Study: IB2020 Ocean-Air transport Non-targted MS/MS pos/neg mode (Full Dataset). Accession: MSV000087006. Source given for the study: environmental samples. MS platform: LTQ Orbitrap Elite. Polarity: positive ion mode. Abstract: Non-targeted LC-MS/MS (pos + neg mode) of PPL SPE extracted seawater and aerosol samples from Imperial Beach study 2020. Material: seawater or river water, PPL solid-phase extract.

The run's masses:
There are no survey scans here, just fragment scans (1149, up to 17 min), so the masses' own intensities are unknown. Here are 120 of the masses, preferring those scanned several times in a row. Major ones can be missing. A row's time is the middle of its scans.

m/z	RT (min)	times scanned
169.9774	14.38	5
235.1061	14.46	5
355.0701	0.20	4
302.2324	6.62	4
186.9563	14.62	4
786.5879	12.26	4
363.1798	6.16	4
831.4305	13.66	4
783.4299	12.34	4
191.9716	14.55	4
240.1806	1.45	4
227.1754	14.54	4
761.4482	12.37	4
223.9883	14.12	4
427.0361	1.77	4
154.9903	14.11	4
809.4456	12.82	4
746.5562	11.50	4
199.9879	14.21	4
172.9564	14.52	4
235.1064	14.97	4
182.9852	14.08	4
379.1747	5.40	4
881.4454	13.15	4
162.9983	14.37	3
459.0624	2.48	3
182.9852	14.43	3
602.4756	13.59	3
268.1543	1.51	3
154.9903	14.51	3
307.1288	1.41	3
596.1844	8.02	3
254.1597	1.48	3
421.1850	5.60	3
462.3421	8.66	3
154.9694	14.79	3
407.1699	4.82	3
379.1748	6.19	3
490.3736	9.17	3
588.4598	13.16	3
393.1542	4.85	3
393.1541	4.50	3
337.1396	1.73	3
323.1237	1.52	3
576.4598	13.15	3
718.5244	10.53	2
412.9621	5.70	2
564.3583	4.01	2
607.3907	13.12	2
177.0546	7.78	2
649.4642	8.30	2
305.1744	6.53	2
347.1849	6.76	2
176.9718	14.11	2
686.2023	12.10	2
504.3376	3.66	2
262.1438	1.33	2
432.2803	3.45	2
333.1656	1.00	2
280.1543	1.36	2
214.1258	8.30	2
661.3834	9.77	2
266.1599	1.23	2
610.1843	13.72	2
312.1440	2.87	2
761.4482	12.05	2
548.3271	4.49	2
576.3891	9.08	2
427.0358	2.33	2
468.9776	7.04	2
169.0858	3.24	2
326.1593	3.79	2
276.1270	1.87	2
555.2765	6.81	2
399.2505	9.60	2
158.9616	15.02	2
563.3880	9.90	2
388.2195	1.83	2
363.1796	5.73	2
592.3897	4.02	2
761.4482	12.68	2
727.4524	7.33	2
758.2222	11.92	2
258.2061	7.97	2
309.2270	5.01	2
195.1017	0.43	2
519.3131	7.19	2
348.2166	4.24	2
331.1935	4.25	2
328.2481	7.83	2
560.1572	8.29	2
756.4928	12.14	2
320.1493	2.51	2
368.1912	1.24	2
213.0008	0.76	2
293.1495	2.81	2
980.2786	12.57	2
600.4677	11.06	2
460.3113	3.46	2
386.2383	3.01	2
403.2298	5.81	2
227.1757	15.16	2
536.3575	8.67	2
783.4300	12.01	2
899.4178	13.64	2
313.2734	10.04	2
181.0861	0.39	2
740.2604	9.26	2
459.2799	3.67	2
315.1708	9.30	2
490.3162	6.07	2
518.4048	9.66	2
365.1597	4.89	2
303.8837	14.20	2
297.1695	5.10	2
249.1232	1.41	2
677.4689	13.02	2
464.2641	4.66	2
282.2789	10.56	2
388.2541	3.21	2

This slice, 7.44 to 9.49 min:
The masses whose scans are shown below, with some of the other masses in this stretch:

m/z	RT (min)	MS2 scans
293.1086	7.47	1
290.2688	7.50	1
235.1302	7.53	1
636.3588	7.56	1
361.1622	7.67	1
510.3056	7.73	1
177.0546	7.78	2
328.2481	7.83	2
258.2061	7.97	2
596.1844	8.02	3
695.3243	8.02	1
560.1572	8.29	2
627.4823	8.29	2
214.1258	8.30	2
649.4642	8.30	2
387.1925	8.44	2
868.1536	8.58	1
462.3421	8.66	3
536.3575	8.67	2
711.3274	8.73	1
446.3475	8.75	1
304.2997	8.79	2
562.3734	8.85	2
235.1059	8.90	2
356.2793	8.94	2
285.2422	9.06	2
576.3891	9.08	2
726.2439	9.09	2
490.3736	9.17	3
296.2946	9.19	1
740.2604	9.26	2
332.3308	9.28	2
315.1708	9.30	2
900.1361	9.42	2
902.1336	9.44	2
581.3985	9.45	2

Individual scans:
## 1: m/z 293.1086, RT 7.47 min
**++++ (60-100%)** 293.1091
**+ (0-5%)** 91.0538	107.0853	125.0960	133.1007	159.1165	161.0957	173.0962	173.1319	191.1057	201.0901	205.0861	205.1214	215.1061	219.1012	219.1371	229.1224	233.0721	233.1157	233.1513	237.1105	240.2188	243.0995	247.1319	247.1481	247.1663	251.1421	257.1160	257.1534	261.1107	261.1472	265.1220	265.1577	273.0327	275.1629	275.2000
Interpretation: By mass alone: 107.0853 C8H11+, 91.0538 C7H7+. Often a marker: 91.0538 (benzyl or tropylium); isomers are possible.

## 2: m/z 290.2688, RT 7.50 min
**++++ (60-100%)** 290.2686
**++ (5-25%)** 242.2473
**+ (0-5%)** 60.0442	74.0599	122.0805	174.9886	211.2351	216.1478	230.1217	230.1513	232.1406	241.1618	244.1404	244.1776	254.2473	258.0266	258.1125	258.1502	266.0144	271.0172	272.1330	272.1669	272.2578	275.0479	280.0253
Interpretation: C16H36NO3+; most likely C16H35NO3 as [M+H]+. No structure assigned. Confidence 0.82.
Annotated peaks:
- 290.2686 = C16H36NO3+ (precursor)
- 272.2578 = C16H34NO2+ loss of H2O
- 254.2473 = C16H32NO+ loss of 2 H2O
- 242.2473 = C15H32NO+ loss of CH4O2
- 122.0805 = C4H12NO3+ loss of C12H24
- 74.0599 = C3H8NO+
- 60.0442 = C2H6NO+

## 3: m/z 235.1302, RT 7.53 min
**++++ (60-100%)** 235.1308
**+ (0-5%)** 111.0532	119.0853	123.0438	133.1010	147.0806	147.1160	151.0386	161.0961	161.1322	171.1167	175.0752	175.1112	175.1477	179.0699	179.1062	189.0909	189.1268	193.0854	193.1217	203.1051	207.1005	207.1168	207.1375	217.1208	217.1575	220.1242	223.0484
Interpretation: Best ion formula, uncertain: C12H20NaO3+.

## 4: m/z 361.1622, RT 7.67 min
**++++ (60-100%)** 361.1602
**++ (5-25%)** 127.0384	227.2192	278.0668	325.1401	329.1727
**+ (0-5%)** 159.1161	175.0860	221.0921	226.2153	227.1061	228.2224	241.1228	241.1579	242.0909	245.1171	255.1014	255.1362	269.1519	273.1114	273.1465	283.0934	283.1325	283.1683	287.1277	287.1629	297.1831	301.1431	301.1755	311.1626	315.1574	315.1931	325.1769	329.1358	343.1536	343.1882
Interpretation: Best ion formula, uncertain: C18H26NaO6+.

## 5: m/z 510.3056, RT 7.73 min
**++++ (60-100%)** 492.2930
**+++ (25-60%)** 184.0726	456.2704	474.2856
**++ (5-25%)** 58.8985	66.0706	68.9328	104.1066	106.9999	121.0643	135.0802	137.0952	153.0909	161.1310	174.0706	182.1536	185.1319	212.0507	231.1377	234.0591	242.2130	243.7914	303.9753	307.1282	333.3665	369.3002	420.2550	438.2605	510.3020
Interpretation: Neutral losses: H2O to 492.2930. By mass alone: 153.0909 C9H13O2+, 137.0952 C9H13O+, 135.0802 C9H11O+, 121.0643 C8H9O+, 104.1066 C5H14NO+. Often a marker: 104.1066 (choline); isomers are possible.

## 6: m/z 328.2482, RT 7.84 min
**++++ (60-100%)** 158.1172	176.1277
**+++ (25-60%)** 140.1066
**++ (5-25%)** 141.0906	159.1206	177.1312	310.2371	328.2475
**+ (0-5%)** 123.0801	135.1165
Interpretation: Level 2: C18H33NO4 | [M+H]+ | CC(C)CC1NC(=O)CCCCCCCC(C)OC(=O)CC1O.
Annotated peaks:
- 328.2475 = C18H34NO4+ (precursor)
- 310.2371 = C18H32NO3+ loss of H2O
- 176.1277 = C8H18NO3+ loss of C10H16O
- 158.1172 = C8H16NO2+ loss of C10H18O2
- 140.1066 = C8H14NO+ loss of C10H20O3
- 135.1165 = C10H15+ loss of C8H19NO4
- 123.0801 = C8H11O+

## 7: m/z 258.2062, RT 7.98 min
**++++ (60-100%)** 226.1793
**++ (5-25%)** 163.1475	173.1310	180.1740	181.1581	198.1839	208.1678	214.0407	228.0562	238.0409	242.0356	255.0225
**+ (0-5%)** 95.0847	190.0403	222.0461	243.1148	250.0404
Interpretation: C14H28NO3+; most likely C14H27NO3 as [M+H]+. No structure assigned. Confidence 0.97.
Candidates for C14H27NO3 [M+H]+, with the chance of each:
- 8% COC(=O)CCCCCCCCCCCC(N)=O (in silico)
- 3% 14-amino-14-oxotetradecanoic acid, NC(=O)CCCCCCCCCCCCC(=O)O (in silico)
- 89% not listed
Annotated peaks:
- 226.1793 = C13H24NO2+ loss of CH4O
- 208.1678 = C13H22NO+
- 198.1839 = C12H24NO+ loss of C2H4O2
- 181.1581 = C12H21O+ loss of C2H7NO2
- 180.1740 = C12H22N+ loss of C2H6O3
- 173.1310 = C13H17+
- 163.1475 = C12H19+

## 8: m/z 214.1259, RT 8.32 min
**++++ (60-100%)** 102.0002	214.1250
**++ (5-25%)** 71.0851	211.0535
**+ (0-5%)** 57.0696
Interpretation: Octhilinone, CCCCCCCCn1sccc1=O; C11H19NOS, [M+H]+. No standard was run. Confidence 0.97.
Candidates for C11H19NOS [M+H]+, with the chance of each:
- 97% Octhilinone, CCCCCCCCn1sccc1=O
- 3% not listed
Annotated peaks:
- 214.1250 = C11H20NOS+ (precursor)
- 102.0002 = C3H4NOS+ loss of C8H16
- 71.0851 = C5H11+ loss of C6H9NOS

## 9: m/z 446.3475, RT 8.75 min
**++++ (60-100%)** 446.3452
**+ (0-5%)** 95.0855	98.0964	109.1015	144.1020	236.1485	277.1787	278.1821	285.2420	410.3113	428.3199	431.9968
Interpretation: LDGTS 14:0, C24H47NO6, [M+H]+; lyso-DGTS or lyso-DGTA betaine lipid by its class-specific fragments.
Annotated peaks:
- 446.3452 = C24H48NO6+ (precursor)
- 285.2420 = C17H33O3+ loss of C7H15NO3
- 236.1485 = C10H22NO5+
- 144.1020 = C7H14NO2+
- 109.1015 = C8H13+
- 98.0964 = C6H12N+
- 95.0855 = C7H11+

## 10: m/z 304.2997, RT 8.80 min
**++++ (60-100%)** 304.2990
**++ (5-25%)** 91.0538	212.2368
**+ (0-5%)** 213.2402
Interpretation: Benzododecinium, CCCCCCCCCCCC[N+](C)(C)Cc1ccccc1 or a close isomer (C21H38N, [M]+). Confidence 0.96.
Annotated peaks:
- 304.2990 = C21H38N+ (precursor)
- 212.2368 = C14H30N+ loss of C7H8
- 91.0538 = C7H7+

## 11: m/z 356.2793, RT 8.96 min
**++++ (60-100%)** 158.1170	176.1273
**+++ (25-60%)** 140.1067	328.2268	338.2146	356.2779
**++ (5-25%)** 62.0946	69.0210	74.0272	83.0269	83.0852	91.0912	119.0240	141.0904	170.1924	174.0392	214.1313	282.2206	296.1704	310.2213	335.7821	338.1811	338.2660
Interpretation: Ion formula C20H38NO4+; adduct and structure open. Confidence 0.99.
Annotated peaks:
- 356.2779 = C20H38NO4+ (precursor)
- 176.1273 = C8H18NO3+ loss of C12H20O
- 158.1170 = C8H16NO2+ loss of C12H22O2
- 141.0904 = C8H13O2+
- 140.1067 = C8H14NO+
- 83.0852 = C6H11+

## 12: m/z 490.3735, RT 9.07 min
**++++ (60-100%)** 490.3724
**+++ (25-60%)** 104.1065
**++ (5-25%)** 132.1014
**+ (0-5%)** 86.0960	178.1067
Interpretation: Ion formula C26H52NO7+; adduct and structure open. Confidence 0.99.
Annotated peaks:
- 490.3724 = C26H52NO7+ (precursor)
- 178.1067 = C7H16NO4+
- 132.1014 = C6H14NO2+
- 104.1065 = C5H14NO+

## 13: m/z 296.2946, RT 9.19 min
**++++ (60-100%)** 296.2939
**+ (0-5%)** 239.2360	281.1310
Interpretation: Best ion formula, uncertain: C19H38NO+. Possibly formed in the source.

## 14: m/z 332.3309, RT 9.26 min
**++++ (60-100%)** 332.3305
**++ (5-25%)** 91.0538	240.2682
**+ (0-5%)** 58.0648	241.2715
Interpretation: Benzyl-dimethyl-tetradecylammonium, CCCCCCCCCCCCCC[N+](C)(C)Cc1ccccc1 or a close isomer (C23H42N, [M]+). Confidence 0.97.
Annotated peaks:
- 332.3305 = C23H42N+ (precursor)
- 240.2682 = C16H34N+ loss of C7H8
- 91.0538 = C7H7+
- 58.0648 = C3H8N+

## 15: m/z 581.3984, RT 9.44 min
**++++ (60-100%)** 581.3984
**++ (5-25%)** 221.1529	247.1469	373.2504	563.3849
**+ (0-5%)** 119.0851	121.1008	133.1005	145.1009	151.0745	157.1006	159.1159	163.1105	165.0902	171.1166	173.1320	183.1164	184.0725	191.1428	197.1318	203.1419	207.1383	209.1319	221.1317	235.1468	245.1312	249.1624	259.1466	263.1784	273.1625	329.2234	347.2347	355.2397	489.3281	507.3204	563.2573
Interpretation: The ion is best explained as C40H53O3+.
Annotated peaks:
- 581.3984 = C40H53O3+ (precursor)
- 563.3849 = C40H51O2+ loss of H2O
- 373.2504 = C27H33O+
- 355.2397 = C27H31+
- 347.2347 = C25H31O+
- 273.1625 = C21H21+
- 263.1784 = C20H23+
- 259.1466 = C20H19+
- 249.1624 = C19H21+
- 247.1469 = C19H19+
- 245.1312 = C19H17+
- 235.1468 = C18H19+
- 221.1529 = C14H21O2+
- 221.1317 = C17H17+
- 209.1319 = C16H17+
- 203.1419 = C14H19O+
- 197.1318 = C15H17+
- 191.1428 = C13H19O+
- 183.1164 = C14H15+
- 173.1320 = C13H17+
- 171.1166 = C13H15+
- 165.0902 = C10H13O2+
- 163.1105 = C11H15O+
- 159.1159 = C12H15+
- 157.1006 = C12H13+
- 151.0745 = C9H11O2+
- 145.1009 = C11H13+
- 133.1005 = C10H13+
- 121.1008 = C9H13+
- 119.0851 = C9H11+

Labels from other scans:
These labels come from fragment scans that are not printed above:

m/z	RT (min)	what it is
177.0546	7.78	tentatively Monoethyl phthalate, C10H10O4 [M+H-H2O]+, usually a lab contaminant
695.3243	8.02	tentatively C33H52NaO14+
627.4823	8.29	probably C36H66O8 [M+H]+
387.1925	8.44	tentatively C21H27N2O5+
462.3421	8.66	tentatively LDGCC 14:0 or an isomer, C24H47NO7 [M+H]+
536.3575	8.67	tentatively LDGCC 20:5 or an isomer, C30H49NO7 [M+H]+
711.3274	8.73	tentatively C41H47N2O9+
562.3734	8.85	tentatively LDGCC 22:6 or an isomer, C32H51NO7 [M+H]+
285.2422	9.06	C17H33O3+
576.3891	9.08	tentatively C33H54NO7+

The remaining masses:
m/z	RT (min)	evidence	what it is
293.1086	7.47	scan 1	unknown
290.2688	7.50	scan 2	probably C16H35NO3 [M+H]+
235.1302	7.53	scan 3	tentatively C12H20NaO3+
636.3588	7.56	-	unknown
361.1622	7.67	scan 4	tentatively C18H26NaO6+
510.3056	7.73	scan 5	unknown
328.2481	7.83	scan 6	putatively CC(C)CC1NC(=O)CCCCCCCC(C)OC(=O)CC1O, C18H33NO4 [M+H]+
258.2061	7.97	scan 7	probably C14H27NO3 [M+H]+
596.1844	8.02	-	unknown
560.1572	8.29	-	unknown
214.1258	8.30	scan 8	Octhilinone, C11H19NOS [M+H]+, usually a lab contaminant
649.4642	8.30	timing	probably [M+Na]+ of the molecule that gives 627.4823 (C36H66O8)
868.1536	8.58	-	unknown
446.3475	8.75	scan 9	LDGTS 14:0, C24H47NO6 [M+H]+
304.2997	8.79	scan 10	Benzododecinium or an isomer, C21H38N [M]+, usually a lab contaminant
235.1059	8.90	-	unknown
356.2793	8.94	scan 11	C20H38NO4+
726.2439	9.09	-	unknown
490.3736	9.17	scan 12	C26H52NO7+
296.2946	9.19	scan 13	tentatively C19H38NO+
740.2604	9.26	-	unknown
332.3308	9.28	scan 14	Benzyl-dimethyl-tetradecylammonium or an isomer, C23H42N [M]+, usually a lab contaminant
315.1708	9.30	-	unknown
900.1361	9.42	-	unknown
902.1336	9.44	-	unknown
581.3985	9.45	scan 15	C40H53O3+

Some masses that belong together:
- At 8.29 min, 2 masses probably come from one molecule, C36H66O8: 627.4823 [M+H]+ and 649.4642 [M+Na]+.